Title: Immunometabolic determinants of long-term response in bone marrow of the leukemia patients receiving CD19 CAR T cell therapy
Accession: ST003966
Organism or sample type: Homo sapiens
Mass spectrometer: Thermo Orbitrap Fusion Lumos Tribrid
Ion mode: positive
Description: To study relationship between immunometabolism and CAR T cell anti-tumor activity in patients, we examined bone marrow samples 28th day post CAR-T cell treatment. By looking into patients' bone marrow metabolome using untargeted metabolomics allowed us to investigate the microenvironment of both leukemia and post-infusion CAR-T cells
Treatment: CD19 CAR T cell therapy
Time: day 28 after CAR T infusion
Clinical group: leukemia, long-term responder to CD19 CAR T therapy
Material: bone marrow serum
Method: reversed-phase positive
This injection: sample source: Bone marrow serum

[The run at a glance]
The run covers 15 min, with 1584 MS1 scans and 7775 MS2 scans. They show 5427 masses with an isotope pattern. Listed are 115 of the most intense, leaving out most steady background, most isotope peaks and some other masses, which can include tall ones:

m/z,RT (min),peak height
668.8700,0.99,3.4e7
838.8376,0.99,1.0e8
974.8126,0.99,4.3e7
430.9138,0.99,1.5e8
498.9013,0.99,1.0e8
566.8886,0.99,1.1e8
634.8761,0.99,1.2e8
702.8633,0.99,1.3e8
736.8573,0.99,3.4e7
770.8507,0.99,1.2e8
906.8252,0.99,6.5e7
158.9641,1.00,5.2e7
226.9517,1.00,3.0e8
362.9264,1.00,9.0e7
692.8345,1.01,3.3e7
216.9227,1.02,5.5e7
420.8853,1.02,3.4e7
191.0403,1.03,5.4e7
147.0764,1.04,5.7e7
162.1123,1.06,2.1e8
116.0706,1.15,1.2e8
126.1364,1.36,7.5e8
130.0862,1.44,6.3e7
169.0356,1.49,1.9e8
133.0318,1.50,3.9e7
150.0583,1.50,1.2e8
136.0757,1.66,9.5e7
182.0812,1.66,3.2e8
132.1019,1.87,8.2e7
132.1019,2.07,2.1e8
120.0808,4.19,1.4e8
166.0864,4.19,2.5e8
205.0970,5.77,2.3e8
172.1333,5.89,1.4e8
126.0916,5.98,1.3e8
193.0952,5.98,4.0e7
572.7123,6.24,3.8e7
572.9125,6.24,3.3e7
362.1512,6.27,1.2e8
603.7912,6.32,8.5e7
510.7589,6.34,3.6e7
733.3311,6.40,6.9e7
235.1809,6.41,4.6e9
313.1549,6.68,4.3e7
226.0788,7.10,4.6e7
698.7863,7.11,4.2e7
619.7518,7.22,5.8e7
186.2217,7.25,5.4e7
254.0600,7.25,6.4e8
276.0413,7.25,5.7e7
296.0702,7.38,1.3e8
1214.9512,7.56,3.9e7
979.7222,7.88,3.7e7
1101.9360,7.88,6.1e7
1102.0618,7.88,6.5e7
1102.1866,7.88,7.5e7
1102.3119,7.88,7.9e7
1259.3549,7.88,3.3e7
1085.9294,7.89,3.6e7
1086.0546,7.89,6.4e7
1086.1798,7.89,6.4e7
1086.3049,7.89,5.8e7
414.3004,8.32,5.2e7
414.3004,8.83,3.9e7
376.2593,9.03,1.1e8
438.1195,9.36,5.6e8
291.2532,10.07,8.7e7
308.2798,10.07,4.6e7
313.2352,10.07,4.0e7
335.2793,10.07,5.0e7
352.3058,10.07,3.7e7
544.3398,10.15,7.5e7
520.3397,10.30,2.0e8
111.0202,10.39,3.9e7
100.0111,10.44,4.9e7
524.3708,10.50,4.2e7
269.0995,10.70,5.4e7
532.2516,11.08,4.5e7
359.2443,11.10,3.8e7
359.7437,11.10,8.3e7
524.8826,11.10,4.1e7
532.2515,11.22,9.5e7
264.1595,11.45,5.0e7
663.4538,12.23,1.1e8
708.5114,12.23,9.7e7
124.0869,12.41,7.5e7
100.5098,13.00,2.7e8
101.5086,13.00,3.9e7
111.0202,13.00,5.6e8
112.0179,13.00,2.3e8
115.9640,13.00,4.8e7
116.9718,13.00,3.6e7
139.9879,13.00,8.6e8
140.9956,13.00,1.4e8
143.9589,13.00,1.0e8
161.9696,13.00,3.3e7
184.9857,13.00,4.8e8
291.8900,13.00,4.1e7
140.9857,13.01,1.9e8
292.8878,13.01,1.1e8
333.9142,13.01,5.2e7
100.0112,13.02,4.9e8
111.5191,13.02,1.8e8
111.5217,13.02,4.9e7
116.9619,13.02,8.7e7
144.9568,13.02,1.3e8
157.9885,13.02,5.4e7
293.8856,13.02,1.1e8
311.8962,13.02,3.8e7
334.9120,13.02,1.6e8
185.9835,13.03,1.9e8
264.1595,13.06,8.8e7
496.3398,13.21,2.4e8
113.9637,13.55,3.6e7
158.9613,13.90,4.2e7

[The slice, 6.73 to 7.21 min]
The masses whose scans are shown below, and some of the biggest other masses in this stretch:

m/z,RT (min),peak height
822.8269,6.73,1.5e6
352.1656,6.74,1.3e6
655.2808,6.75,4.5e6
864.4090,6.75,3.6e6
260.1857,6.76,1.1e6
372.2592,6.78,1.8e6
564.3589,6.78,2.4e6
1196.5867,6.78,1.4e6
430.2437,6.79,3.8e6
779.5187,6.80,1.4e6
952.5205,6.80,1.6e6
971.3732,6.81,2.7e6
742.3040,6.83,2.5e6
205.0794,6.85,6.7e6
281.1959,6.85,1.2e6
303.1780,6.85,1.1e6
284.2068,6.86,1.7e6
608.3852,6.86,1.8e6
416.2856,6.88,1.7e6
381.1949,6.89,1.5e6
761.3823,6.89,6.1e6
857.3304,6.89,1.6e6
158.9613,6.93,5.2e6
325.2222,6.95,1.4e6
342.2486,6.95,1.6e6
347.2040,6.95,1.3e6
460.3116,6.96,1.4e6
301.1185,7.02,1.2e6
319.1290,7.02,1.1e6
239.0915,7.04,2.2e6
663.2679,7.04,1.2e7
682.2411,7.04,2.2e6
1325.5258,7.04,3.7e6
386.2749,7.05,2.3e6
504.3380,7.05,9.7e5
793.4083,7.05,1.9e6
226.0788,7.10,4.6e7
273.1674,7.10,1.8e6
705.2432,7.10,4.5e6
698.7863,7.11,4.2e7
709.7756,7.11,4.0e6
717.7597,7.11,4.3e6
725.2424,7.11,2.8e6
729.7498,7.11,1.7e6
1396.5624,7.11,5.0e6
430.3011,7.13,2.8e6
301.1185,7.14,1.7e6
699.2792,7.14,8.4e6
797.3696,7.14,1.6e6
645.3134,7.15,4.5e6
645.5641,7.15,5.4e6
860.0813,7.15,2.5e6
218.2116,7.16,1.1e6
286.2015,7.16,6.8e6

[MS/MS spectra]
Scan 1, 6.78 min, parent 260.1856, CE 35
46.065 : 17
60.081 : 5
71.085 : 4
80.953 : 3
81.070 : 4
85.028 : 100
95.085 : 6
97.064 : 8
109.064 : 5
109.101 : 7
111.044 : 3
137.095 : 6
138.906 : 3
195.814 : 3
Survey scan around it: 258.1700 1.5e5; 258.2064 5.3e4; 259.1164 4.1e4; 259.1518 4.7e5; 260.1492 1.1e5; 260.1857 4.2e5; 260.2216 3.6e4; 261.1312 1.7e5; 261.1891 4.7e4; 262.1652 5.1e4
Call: Ion formula C13H26NO4+; adduct and structure open. (p = 1.00).
Peak formulas, by exact mass:
- 46.065 C2H8N+
- 60.081 C3H10N+
- 85.028 C4H5O2+ (C9H21NO2 lost)
- 95.085 C7H11+ (C6H15NO4 lost)
- 97.064 C6H9O+ (C7H17NO3 lost)
- 109.064 C7H9O+
- 109.101 C8H13+ (C5H13NO4 lost)
- 137.095 C9H13O+

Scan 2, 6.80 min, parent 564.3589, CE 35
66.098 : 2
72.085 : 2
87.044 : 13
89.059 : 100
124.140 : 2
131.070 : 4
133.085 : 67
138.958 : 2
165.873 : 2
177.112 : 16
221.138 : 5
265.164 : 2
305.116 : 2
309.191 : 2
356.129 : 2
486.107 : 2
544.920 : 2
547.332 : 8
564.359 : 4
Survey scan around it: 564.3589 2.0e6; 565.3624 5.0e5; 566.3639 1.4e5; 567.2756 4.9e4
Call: Tentative: dodecaethylene glycol (C24H50O13, [M+NH4]+), OCCOCCOCCOCCOCCOCCOCCOCCOCCOCCOCCOCCO, or a close isomer.
Peak formulas, by exact mass:
- 87.044 C4H7O2+
- 89.059 C4H9O2+
- 131.070 C6H11O3+
- 133.085 C6H13O3+
- 177.112 C8H17O4+
- 221.138 C10H21O5+
- 265.164 C12H25O6+
- 309.191 C14H29O7+
- 547.332 C24H51O13+ (NH3 lost)
- 564.359 C24H54NO13+ precursor

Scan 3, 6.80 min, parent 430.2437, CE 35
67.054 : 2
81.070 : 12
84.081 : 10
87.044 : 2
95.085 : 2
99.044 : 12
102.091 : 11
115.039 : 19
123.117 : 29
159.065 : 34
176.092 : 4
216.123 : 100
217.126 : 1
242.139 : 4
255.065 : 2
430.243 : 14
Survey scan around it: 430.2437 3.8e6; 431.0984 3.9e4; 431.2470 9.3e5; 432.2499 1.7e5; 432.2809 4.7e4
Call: Ion formula C21H36NO8+; adduct and structure open. (p = 0.99).
Peak formulas, by exact mass:
- 81.070 C6H9+
- 84.081 C5H10N+
- 99.044 C5H7O2+
- 102.091 C5H12NO+
- 115.039 C5H7O3+
- 123.117 C9H15+
- 159.065 C7H11O4+
- 176.092 C7H14NO4+
- 216.123 C10H18NO4+
- 430.243 C21H36NO8+ precursor

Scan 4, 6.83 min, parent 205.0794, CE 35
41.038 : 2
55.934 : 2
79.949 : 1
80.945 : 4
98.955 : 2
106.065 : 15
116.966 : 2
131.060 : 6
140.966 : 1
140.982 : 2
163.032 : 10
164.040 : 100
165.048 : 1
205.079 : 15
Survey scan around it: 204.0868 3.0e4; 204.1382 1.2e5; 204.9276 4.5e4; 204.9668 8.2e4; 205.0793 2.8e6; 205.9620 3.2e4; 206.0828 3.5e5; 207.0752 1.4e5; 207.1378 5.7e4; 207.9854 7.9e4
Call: Likely formula C11H12N2S ([M+H]+, ion C11H13N2S+). (p = 0.96).
Peak formulas, by exact mass:
- 106.065 C7H8N+ (C4H5NS lost)
- 131.060 C8H7N2+ (C3H6S lost)
- 163.032 C8H7N2S+ (C3H6 lost)
- 164.040 C8H8N2S+•
- 205.079 C11H13N2S+ precursor
Chance of each structure for C11H12N2S [M+H]+:
- 6-methyl-2-prop-2-enylsulfanyl-1H-benzimidazole, C=CCSc1nc2ccc(C)cc2[nH]1 (0.21)
- 4-methyl-2-prop-2-enylsulfanyl-1H-benzimidazole, C=CCSc1nc2c(C)cccc2[nH]1 (0.04)
- none of these (0.75)

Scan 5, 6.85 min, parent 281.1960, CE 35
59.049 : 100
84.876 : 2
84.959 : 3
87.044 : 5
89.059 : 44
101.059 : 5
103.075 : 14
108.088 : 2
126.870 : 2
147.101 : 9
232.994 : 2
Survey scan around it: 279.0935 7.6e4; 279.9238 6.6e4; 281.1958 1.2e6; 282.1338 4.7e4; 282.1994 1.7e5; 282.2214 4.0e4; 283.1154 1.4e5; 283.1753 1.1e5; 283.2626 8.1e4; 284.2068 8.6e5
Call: Likely formula C13H28O6 ([M+H]+, ion C13H29O6+). (p = 0.99).
Peak formulas, by exact mass:
- 59.049 C3H7O+
- 87.044 C4H7O2+
- 89.059 C4H9O2+ (C9H20O4 lost)
- 101.059 C5H9O2+
- 103.075 C5H11O2+ (C8H18O4 lost)
- 147.101 C7H15O3+ (C6H14O3 lost)

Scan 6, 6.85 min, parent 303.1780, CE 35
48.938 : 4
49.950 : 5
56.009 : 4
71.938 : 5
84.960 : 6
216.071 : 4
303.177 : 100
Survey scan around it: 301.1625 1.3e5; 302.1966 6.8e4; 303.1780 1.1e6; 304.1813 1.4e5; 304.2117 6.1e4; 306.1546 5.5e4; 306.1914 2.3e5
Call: Comes out with scan 5, and the two masses fit one molecule, C13H28O6, as [M+H]+ there and [M+Na]+ here. The ion is then C13H28NaO6+.

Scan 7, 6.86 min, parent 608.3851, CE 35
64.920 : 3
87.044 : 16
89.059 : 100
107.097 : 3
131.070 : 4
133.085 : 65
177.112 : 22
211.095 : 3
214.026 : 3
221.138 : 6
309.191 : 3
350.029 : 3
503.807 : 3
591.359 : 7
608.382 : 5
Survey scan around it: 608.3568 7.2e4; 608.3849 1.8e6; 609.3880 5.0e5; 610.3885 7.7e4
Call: Tentative: HO-PEG13-OH (C26H54O14, [M+NH4]+), OCCOCCOCCOCCOCCOCCOCCOCCOCCOCCOCCOCCOCCO, or a close isomer.
Peak formulas, by exact mass:
- 87.044 C4H7O2+
- 89.059 C4H9O2+
- 133.085 C6H13O3+
- 177.112 C8H17O4+
- 221.138 C10H21O5+
- 608.382 C26H58NO14+ precursor

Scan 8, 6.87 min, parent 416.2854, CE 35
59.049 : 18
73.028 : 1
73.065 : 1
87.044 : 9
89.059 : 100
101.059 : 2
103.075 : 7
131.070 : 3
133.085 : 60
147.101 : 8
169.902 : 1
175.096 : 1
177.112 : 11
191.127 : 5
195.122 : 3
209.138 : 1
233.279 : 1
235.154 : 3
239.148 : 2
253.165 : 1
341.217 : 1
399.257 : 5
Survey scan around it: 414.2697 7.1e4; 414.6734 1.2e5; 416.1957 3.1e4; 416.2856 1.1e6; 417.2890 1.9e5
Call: Likely formula C18H38O9 ([M+NH4]+, ion C18H42NO9+). (p = 0.99).
Peak formulas, by exact mass:
- 59.049 C3H7O+
- 87.044 C4H7O2+
- 89.059 C4H9O2+
- 103.075 C5H11O2+
- 133.085 C6H13O3+
- 147.101 C7H15O3+
- 177.112 C8H17O4+
- 191.127 C9H19O4+
- 399.257 C18H39O9+ (NH3 lost)
Chance of each structure for C18H38O9 [M+NH4]+:
- CC(O)COC(C)COCCOCCOCCOCCOCCOCCO (in silico) (0.13)
- COCCOCCOCCOCCOCCOCCOCCOCCCO (0.05)
- COCCOCCOCCOCCOCCOCCOCCOCCOC (0.05)
- CC(CO)OCC(C)OCCOCCOCCOCCOCCOCCO (in silico) (0.03)
- none of these (0.74)

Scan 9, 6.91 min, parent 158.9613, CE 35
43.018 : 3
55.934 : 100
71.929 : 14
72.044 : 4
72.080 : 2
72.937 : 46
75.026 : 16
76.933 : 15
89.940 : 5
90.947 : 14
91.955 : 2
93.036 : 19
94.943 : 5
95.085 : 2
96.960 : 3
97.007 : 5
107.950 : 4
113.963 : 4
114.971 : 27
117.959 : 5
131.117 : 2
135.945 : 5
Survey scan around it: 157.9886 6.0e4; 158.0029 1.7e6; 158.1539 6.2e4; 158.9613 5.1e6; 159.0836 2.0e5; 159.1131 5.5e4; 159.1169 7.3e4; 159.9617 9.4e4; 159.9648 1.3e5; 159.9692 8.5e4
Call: Reads as salt cluster ion. (p = 0.80)

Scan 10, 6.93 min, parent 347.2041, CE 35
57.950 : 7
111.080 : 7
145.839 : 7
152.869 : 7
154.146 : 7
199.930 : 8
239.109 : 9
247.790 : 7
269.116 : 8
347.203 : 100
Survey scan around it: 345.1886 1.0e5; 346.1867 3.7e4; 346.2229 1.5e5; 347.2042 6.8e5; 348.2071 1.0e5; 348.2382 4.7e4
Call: Ion formula C15H32NaO7+; adduct and structure open. This ion alone may not settle the call.

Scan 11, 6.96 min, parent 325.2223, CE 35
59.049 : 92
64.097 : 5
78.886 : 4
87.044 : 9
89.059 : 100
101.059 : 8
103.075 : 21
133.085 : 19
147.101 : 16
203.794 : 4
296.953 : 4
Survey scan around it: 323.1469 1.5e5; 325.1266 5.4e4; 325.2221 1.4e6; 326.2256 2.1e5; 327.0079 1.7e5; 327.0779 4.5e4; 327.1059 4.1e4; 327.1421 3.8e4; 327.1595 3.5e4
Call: Comes out with scan 10, and the two masses fit one molecule, C15H32O7, as [M+Na]+ there and [M+H]+ here. So this ion is probably C15H33O7+.
Peak formulas, by exact mass:
- 59.049 C3H7O+
- 87.044 C4H7O2+
- 89.059 C4H9O2+
- 101.059 C5H9O2+
- 103.075 C5H11O2+
- 133.085 C6H13O3+ (C9H20O4 lost)
- 147.101 C7H15O3+ (C8H18O4 lost)
Chance of each structure for C15H32O7 [M+H]+:
- OCCCOCCCOCCCOCCOCCOCCO (in silico) (0.06)
- CCOCCOCCOCCOCCOCCOCCOC (0.05)
- COCCOCCCOCCOCCOCCOCCOC (in silico) (0.03)
- none of these (0.86)

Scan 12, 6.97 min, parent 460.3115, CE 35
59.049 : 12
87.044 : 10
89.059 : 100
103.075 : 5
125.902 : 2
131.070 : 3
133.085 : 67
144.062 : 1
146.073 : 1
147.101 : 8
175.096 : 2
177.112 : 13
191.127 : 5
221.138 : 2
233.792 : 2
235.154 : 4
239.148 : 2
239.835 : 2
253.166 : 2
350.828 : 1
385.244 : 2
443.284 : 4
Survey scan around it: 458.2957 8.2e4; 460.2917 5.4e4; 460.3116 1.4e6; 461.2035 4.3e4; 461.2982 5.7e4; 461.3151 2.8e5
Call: Likely formula C20H42O10 ([M+NH4]+, ion C20H46NO10+). (p = 0.99).
Peak formulas, by exact mass:
- 59.049 C3H7O+
- 87.044 C4H7O2+
- 89.059 C4H9O2+
- 103.075 C5H11O2+
- 133.085 C6H13O3+
- 147.101 C7H15O3+
- 177.112 C8H17O4+
- 191.127 C9H19O4+
- 443.284 C20H43O10+ (NH3 lost)
Chance of each structure for C20H42O10 [M+NH4]+:
- CC(O)COC(C)COCCOCCOCCOCCOCCOCCOCCO (in silico) (0.09)
- CC(CO)OCC(C)OCCOCCOCCOCCOCCOCCOCCO (in silico) (0.06)
- none of these (0.85)

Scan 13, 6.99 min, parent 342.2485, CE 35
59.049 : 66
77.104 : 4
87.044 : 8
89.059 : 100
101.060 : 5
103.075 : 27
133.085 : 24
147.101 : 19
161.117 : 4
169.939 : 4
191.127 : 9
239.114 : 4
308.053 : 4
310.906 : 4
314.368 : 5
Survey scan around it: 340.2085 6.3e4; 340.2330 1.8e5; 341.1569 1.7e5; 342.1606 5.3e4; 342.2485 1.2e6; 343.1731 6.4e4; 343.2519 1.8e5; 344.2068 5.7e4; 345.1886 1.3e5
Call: Appears at about the same time as scan 11, and the two masses fit one molecule, C15H32O7, as [M+H]+ there and [M+NH4]+ here. That would make the ion C15H36NO7+.
Peak formulas, by exact mass:
- 59.049 C3H7O+
- 87.044 C4H7O2+
- 89.059 C4H9O2+
- 101.060 C5H9O2+
- 103.075 C5H11O2+
- 133.085 C6H13O3+
- 147.101 C7H15O3+
- 161.117 C8H17O3+
Chance of each structure for C15H32O7 [M+NH4]+:
- CCOCCOCCOCCOCCOCCOCCOC (0.11)
- COCCOCCCOCCOCCOCCOCCOC (in silico) (0.08)
- OCCCOCCCOCCCOCCOCCOCCO (in silico) (0.03)
- none of these (0.78)

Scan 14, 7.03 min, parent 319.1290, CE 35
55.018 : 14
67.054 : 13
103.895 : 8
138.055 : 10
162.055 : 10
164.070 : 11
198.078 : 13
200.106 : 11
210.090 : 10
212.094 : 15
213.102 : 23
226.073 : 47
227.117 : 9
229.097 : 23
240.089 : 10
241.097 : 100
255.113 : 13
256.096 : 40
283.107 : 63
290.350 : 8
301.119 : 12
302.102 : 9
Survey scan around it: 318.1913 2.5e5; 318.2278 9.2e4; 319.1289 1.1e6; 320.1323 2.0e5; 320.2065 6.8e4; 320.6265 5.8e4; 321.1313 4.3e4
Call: Likely formula C16H18N2O5 ([M+H]+, ion C16H19N2O5+). (p = 0.94).
Peak formulas, by exact mass:
- 55.018 C3H3O+
- 67.054 C5H7+
- 138.055 C7H8NO2+ (C9H11NO3 lost)
- 162.055 C9H8NO2+ (C7H11NO3 lost)
- 164.070 C9H10NO2+ (C7H9NO3 lost)
- 198.078 C12H10N2O+•
- 200.106 C13H14NO+ (C3H5NO4 lost)
- 210.090 C14H12NO+ (C2H7NO4 lost)
- 212.094 C13H12N2O+•
- 213.102 C13H13N2O+ (C3H6O4 lost)
- 226.073 C13H10N2O2+•
- 227.117 C14H15N2O+ (C2H4O4 lost)
- 229.097 C13H13N2O2+ (C3H6O3 lost)
- 240.089 C14H12N2O2+•
- 241.097 C14H13N2O2+ (C2H6O3 lost)
- 256.096 C15H14NO3+ (CH5NO2 lost)
- 283.107 C16H15N2O3+ (2 H2O lost)
- 302.102 C16H16NO5+ (NH3 lost)
Chance of each structure for C16H18N2O5 [M+H]+:
- C=CC1=C(C)C(=O)NC1(O)C=C1NC(=O)C(CCC(=O)O)=C1C (0.19)
- C=CC1=C(C)C(=O)NC1=CC1(O)NC(=O)C(CCC(=O)O)=C1C (0.08)
- C=CC1=C(C)C(O)(C=C2NC(=O)C(CCC(=O)O)=C2C)NC1=O (0.06)
- none of these (0.67)

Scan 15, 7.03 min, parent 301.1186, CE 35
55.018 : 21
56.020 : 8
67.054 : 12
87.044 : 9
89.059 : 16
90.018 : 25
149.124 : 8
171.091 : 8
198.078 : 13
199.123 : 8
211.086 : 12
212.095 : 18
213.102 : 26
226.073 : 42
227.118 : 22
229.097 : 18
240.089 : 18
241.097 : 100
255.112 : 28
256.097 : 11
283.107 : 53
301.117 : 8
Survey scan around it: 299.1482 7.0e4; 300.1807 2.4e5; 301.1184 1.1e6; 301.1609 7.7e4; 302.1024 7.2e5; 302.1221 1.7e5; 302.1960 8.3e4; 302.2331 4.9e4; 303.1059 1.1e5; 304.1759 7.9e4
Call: Appears at about the same time as scan 14, and together they fit one molecule, C16H18N2O5, as [M+H]+ there and [M+H-H2O]+ here. That would make the ion C16H17N2O4+.
Peak formulas, by exact mass:
- 55.018 C3H3O+
- 67.054 C5H7+
- 87.044 C4H7O2+
- 90.018 C2H4NO3+
- 171.091 C11H11N2+ (C5H6O4 lost)
- 198.078 C12H10N2O+•
- 199.123 C13H15N2+ (C3H2O4 lost)
- 211.086 C13H11N2O+ (C3H6O3 lost)
- 212.095 C13H12N2O+•
- 213.102 C13H13N2O+ (C3H4O3 lost)
- 226.073 C13H10N2O2+•
- 227.118 C14H15N2O+ (C2H2O3 lost)
- 229.097 C13H13N2O2+ (C3H4O2 lost)
- 240.089 C14H12N2O2+•
- 241.097 C14H13N2O2+ (C2H4O2 lost)
- 255.112 C15H15N2O2+ (CH2O2 lost)
- 256.097 C15H14NO3+ (CH3NO lost)
- 283.107 C16H15N2O3+ (H2O lost)
- 301.117 C16H17N2O4+ precursor
Chance of each structure for C16H16N2O4 [M+H]+:
- C=CC1=C(C)C(=CC2=NC(=O)C(CCC(=O)O)=C2C)NC1=O (0.15)
- none of these (0.85)

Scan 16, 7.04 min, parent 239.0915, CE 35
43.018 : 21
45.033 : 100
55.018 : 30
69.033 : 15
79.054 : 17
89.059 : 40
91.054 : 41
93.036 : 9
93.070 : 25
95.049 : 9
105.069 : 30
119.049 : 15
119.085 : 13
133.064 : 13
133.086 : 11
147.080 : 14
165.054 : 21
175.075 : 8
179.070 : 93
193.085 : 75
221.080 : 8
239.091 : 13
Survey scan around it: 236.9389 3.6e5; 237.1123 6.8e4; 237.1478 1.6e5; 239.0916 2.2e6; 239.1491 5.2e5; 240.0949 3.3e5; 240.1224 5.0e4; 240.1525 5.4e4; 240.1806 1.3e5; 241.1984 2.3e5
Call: Likely formula C12H14O5 ([M+H]+, ion C12H15O5+). (p = 0.93).
Peak formulas, by exact mass:
- 43.018 C2H3O+ (C10H12O4 lost)
- 45.033 C2H5O+ (C10H10O4 lost)
- 55.018 C3H3O+ (C9H12O4 lost)
- 69.033 C4H5O+ (C8H10O4 lost)
- 79.054 C6H7+ (C6H8O5 lost)
- 89.059 C4H9O2+ (C8H6O3 lost)
- 91.054 C7H7+ (C5H8O5 lost)
- 93.070 C7H9+ (C5H6O5 lost)
- 95.049 C6H7O+ (C6H8O4 lost)
- 105.069 C8H9+ (C4H6O5 lost)
- 119.049 C8H7O+ (C4H8O4 lost)
- 119.085 C9H11+ (C3H4O5 lost)
- 133.064 C9H9O+ (C3H6O4 lost)
- 147.080 C10H11O+ (C2H4O4 lost)
- 165.054 C9H9O3+ (C3H6O2 lost)
- 175.075 C11H11O2+ (CH2O2 + H2O lost)
- 179.070 C10H11O3+ (C2H4O2 lost)
- 193.085 C11H13O3+ (CH2O2 lost)
- 221.080 C12H13O4+ (H2O lost)
- 239.091 C12H15O5+ precursor
Chance of each structure for C12H14O5 [M+H]+:
- 3-carboxy-4-methyl-5-propylene-2-furanpropanoic acid, CC=Cc1oc(CCC(=O)O)c(C(=O)O)c1C (0.16)
- CC1OC(=O)CCC12CC1CC2C(=O)OC1=O (0.06)
- 3,4-dimethyl-5-carboxyethyl-2-furanacrylic acid, Cc1c(C=CC(=O)O)oc(CCC(=O)O)c1C (0.04)
- none of these (0.74)

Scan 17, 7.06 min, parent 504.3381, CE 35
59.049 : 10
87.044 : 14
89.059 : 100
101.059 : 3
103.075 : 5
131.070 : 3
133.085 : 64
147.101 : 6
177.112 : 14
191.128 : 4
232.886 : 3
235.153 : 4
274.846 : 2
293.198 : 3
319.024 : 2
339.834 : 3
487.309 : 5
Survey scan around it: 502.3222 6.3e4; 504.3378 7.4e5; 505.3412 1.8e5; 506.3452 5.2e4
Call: [M+NH4]+ of C22H46O11; best candidate, uncertain: CCOCCOCCOCCOCCOCCOCCOCCOCCOCCOCCO. (p = 0.61).
Peak formulas, by exact mass:
- 59.049 C3H7O+
- 87.044 C4H7O2+
- 89.059 C4H9O2+
- 103.075 C5H11O2+
- 133.085 C6H13O3+
- 147.101 C7H15O3+
- 177.112 C8H17O4+
- 235.153 C11H23O5+
- 487.309 C22H47O11+ (NH3 lost)
Chance of each structure for C22H46O11 [M+NH4]+:
- CCOCCOCCOCCOCCOCCOCCOCCOCCOCCOCCO (0.61)
- OCCOCCOCCOCCOCCCCOCCOCCOCCOCCOCCO (0.03)
- none of these (0.36)

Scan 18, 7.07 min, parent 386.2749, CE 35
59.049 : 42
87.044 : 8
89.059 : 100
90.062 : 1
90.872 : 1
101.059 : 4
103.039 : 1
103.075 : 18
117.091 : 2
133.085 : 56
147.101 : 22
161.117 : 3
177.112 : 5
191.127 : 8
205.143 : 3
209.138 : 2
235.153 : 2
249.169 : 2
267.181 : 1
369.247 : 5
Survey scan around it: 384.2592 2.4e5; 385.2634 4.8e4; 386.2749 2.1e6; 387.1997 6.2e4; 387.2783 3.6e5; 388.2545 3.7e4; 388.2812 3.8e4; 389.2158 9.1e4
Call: Likely formula C17H36O8 ([M+NH4]+, ion C17H40NO8+). (p = 0.99).
Peak formulas, by exact mass:
- 59.049 C3H7O+
- 87.044 C4H7O2+
- 89.059 C4H9O2+
- 103.075 C5H11O2+
- 133.085 C6H13O3+
- 147.101 C7H15O3+
- 177.112 C8H17O4+
- 191.127 C9H19O4+
- 369.247 C17H37O8+ (NH3 lost)

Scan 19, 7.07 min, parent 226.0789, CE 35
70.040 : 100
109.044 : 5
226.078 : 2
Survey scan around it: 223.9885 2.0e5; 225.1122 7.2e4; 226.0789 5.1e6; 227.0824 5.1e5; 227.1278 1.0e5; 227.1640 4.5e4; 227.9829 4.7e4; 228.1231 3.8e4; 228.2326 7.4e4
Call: [M+H]+ of C10H9F2N3O; a weak lead is 1-(2,4-difluorophenyl)-2-(1,2,4-triazol-1-yl)ethanol, OC(Cn1cncn1)c1ccc(F)cc1F or something close to it. (p = 0.51).
Peak formulas, by exact mass:
- 109.044 C7H6F+ (C3H4FN3O lost)
- 226.078 C10H10F2N3O+ precursor
Chance of each structure for C10H9F2N3O [M+H]+:
- 1-(2,4-difluorophenyl)-2-(1,2,4-triazol-1-yl)ethanol, OC(Cn1cncn1)c1ccc(F)cc1F (0.30)
- none of these (0.70)

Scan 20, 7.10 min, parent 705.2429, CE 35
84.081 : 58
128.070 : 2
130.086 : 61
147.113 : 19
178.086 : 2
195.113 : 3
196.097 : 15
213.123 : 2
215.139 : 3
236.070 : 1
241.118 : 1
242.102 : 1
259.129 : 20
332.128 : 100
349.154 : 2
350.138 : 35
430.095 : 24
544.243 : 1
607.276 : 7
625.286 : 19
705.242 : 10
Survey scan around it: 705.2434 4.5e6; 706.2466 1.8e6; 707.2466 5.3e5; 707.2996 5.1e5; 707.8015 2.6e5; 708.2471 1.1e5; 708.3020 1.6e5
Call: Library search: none. Formula: undetermined. By mass alone: 147.113 C6H15N2O2+, 130.086 C6H12NO2+, 84.081 C5H10N+. Possible markers: 84.081 (lysine or pipecolate immonium).

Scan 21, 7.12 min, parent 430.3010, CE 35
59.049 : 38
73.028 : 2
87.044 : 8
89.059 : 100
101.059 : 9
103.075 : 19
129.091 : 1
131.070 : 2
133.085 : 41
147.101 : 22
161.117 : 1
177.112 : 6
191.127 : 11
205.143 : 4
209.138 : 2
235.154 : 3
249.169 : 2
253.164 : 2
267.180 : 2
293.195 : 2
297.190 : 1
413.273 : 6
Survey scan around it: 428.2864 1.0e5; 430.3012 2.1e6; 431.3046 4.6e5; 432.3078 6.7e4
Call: Likely formula C19H40O9 ([M+NH4]+, ion C19H44NO9+). (p = 0.96).
Peak formulas, by exact mass:
- 59.049 C3H7O+
- 87.044 C4H7O2+
- 89.059 C4H9O2+
- 101.059 C5H9O2+
- 103.075 C5H11O2+
- 133.085 C6H13O3+
- 147.101 C7H15O3+
- 177.112 C8H17O4+
- 191.127 C9H19O4+
- 413.273 C19H41O9+ (NH3 lost)

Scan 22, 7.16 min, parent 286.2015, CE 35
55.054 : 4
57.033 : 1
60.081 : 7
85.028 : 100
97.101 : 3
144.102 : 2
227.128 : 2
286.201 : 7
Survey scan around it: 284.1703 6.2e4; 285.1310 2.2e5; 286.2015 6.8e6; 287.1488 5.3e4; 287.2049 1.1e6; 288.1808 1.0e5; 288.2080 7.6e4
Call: Ion formula C15H28NO4+; adduct and structure open. (p = 1.00).
Peak formulas, by exact mass:
- 60.081 C3H10N+
- 85.028 C4H5O2+
- 286.201 C15H28NO4+ precursor

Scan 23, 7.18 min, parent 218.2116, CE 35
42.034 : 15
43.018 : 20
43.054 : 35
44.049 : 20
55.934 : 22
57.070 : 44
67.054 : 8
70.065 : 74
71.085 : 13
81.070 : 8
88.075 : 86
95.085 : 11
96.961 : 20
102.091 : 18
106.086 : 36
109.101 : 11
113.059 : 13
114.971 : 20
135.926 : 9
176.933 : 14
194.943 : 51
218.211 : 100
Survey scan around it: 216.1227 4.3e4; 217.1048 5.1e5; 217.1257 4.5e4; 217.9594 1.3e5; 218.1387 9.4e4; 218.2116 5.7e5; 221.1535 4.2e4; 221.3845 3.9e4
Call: Tentative composition C12H28NO2+. (p = 0.66).
Peak formulas, by exact mass:
- 42.034 C2H4N+
- 43.018 C2H3O+
- 43.054 C3H7+ (C9H21NO2 lost)
- 44.049 C2H6N+ (C10H22O2 lost)
- 57.070 C4H9+ (C8H19NO2 lost)
- 67.054 C5H7+
- 70.065 C4H8N+
- 71.085 C5H11+ (C7H17NO2 lost)
- 81.070 C6H9+
- 88.075 C4H10NO+ (C8H18O lost)
- 95.085 C7H11+
- 102.091 C5H12NO+ (C7H16O lost)
- 106.086 C4H12NO2+ (C8H16 lost)
- 109.101 C8H13+
- 218.211 C12H28NO2+ precursor

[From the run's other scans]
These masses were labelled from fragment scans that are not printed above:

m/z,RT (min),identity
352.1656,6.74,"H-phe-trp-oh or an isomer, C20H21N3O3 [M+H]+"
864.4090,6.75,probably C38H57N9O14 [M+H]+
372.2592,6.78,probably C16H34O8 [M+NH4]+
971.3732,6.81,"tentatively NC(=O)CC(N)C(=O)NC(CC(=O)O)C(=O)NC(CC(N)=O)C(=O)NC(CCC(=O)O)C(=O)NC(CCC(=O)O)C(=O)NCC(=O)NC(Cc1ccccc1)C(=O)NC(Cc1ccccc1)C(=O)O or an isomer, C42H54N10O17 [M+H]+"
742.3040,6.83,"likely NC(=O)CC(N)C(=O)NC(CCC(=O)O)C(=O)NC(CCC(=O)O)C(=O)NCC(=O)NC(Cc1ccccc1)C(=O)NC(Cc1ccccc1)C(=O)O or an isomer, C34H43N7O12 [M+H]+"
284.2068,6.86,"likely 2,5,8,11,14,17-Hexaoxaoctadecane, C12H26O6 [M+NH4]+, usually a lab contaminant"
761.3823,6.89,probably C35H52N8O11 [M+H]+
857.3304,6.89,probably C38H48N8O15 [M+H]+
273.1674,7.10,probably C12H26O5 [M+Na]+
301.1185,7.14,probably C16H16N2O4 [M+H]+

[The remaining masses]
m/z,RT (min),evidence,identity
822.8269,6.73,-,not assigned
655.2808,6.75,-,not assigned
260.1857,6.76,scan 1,C13H26NO4+
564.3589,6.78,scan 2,"tentatively dodecaethylene glycol or an isomer, C24H50O13 [M+NH4]+, usually a lab contaminant"
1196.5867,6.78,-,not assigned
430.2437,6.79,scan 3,C21H36NO8+
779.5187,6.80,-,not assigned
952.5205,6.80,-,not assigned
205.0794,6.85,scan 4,probably C11H12N2S [M+H]+
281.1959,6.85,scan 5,probably C13H28O6 [M+H]+
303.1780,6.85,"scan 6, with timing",probably [M+Na]+ of the molecule that gives 281.1959 (C13H28O6)
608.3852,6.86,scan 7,"tentatively HO-PEG13-OH or an isomer, C26H54O14 [M+NH4]+, usually a lab contaminant"
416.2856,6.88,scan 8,probably C18H38O9 [M+NH4]+
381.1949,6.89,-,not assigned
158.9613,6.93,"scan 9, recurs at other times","probably a salt cluster ion (perhaps background, or a peak's tail)"
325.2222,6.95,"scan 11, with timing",probably [M+H]+ of the molecule that gives 342.2486 (C15H32O7)
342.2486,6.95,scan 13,probably C15H32O7 [M+NH4]+
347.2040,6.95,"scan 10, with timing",probably [M+Na]+ of the molecule that gives 342.2486 (C15H32O7)
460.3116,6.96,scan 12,probably C20H42O10 [M+NH4]+
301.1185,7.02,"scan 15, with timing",probably [M+H-H2O]+ of the molecule that gives 319.1290 (C16H18N2O5)
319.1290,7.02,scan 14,probably C16H18N2O5 [M+H]+
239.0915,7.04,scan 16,probably C12H14O5 [M+H]+
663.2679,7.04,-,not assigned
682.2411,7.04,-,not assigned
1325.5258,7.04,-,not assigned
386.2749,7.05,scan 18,probably C17H36O8 [M+NH4]+
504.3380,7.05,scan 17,"tentatively CCOCCOCCOCCOCCOCCOCCOCCOCCOCCOCCO, C22H46O11 [M+NH4]+, usually a lab contaminant"
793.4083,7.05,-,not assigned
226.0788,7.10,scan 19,"tentatively 1-(2,4-difluorophenyl)-2-(1,2,4-triazol-1-yl)ethanol or an isomer, C10H9F2N3O [M+H]+"
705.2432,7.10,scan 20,not assigned
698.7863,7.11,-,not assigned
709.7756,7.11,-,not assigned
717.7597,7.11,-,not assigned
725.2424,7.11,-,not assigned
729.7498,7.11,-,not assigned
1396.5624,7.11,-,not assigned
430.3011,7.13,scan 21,probably C19H40O9 [M+NH4]+
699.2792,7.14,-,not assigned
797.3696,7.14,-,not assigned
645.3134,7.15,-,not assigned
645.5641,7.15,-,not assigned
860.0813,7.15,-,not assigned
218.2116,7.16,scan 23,tentatively C12H28NO2+
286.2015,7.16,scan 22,C15H28NO4+

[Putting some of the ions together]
- At 6.85 min, 2 masses probably come from one molecule, C13H28O6: 281.1959 [M+H]+ and 303.1780 [M+Na]+.
- At 6.95 min, 3 masses probably come from one molecule, C15H32O7: 342.2486 [M+NH4]+, 325.2222 [M+H]+ and 347.2040 [M+Na]+.
- At 7.02 min, 2 masses probably come from one molecule, C16H18N2O5: 319.1290 [M+H]+ and 301.1185 [M+H-H2O]+.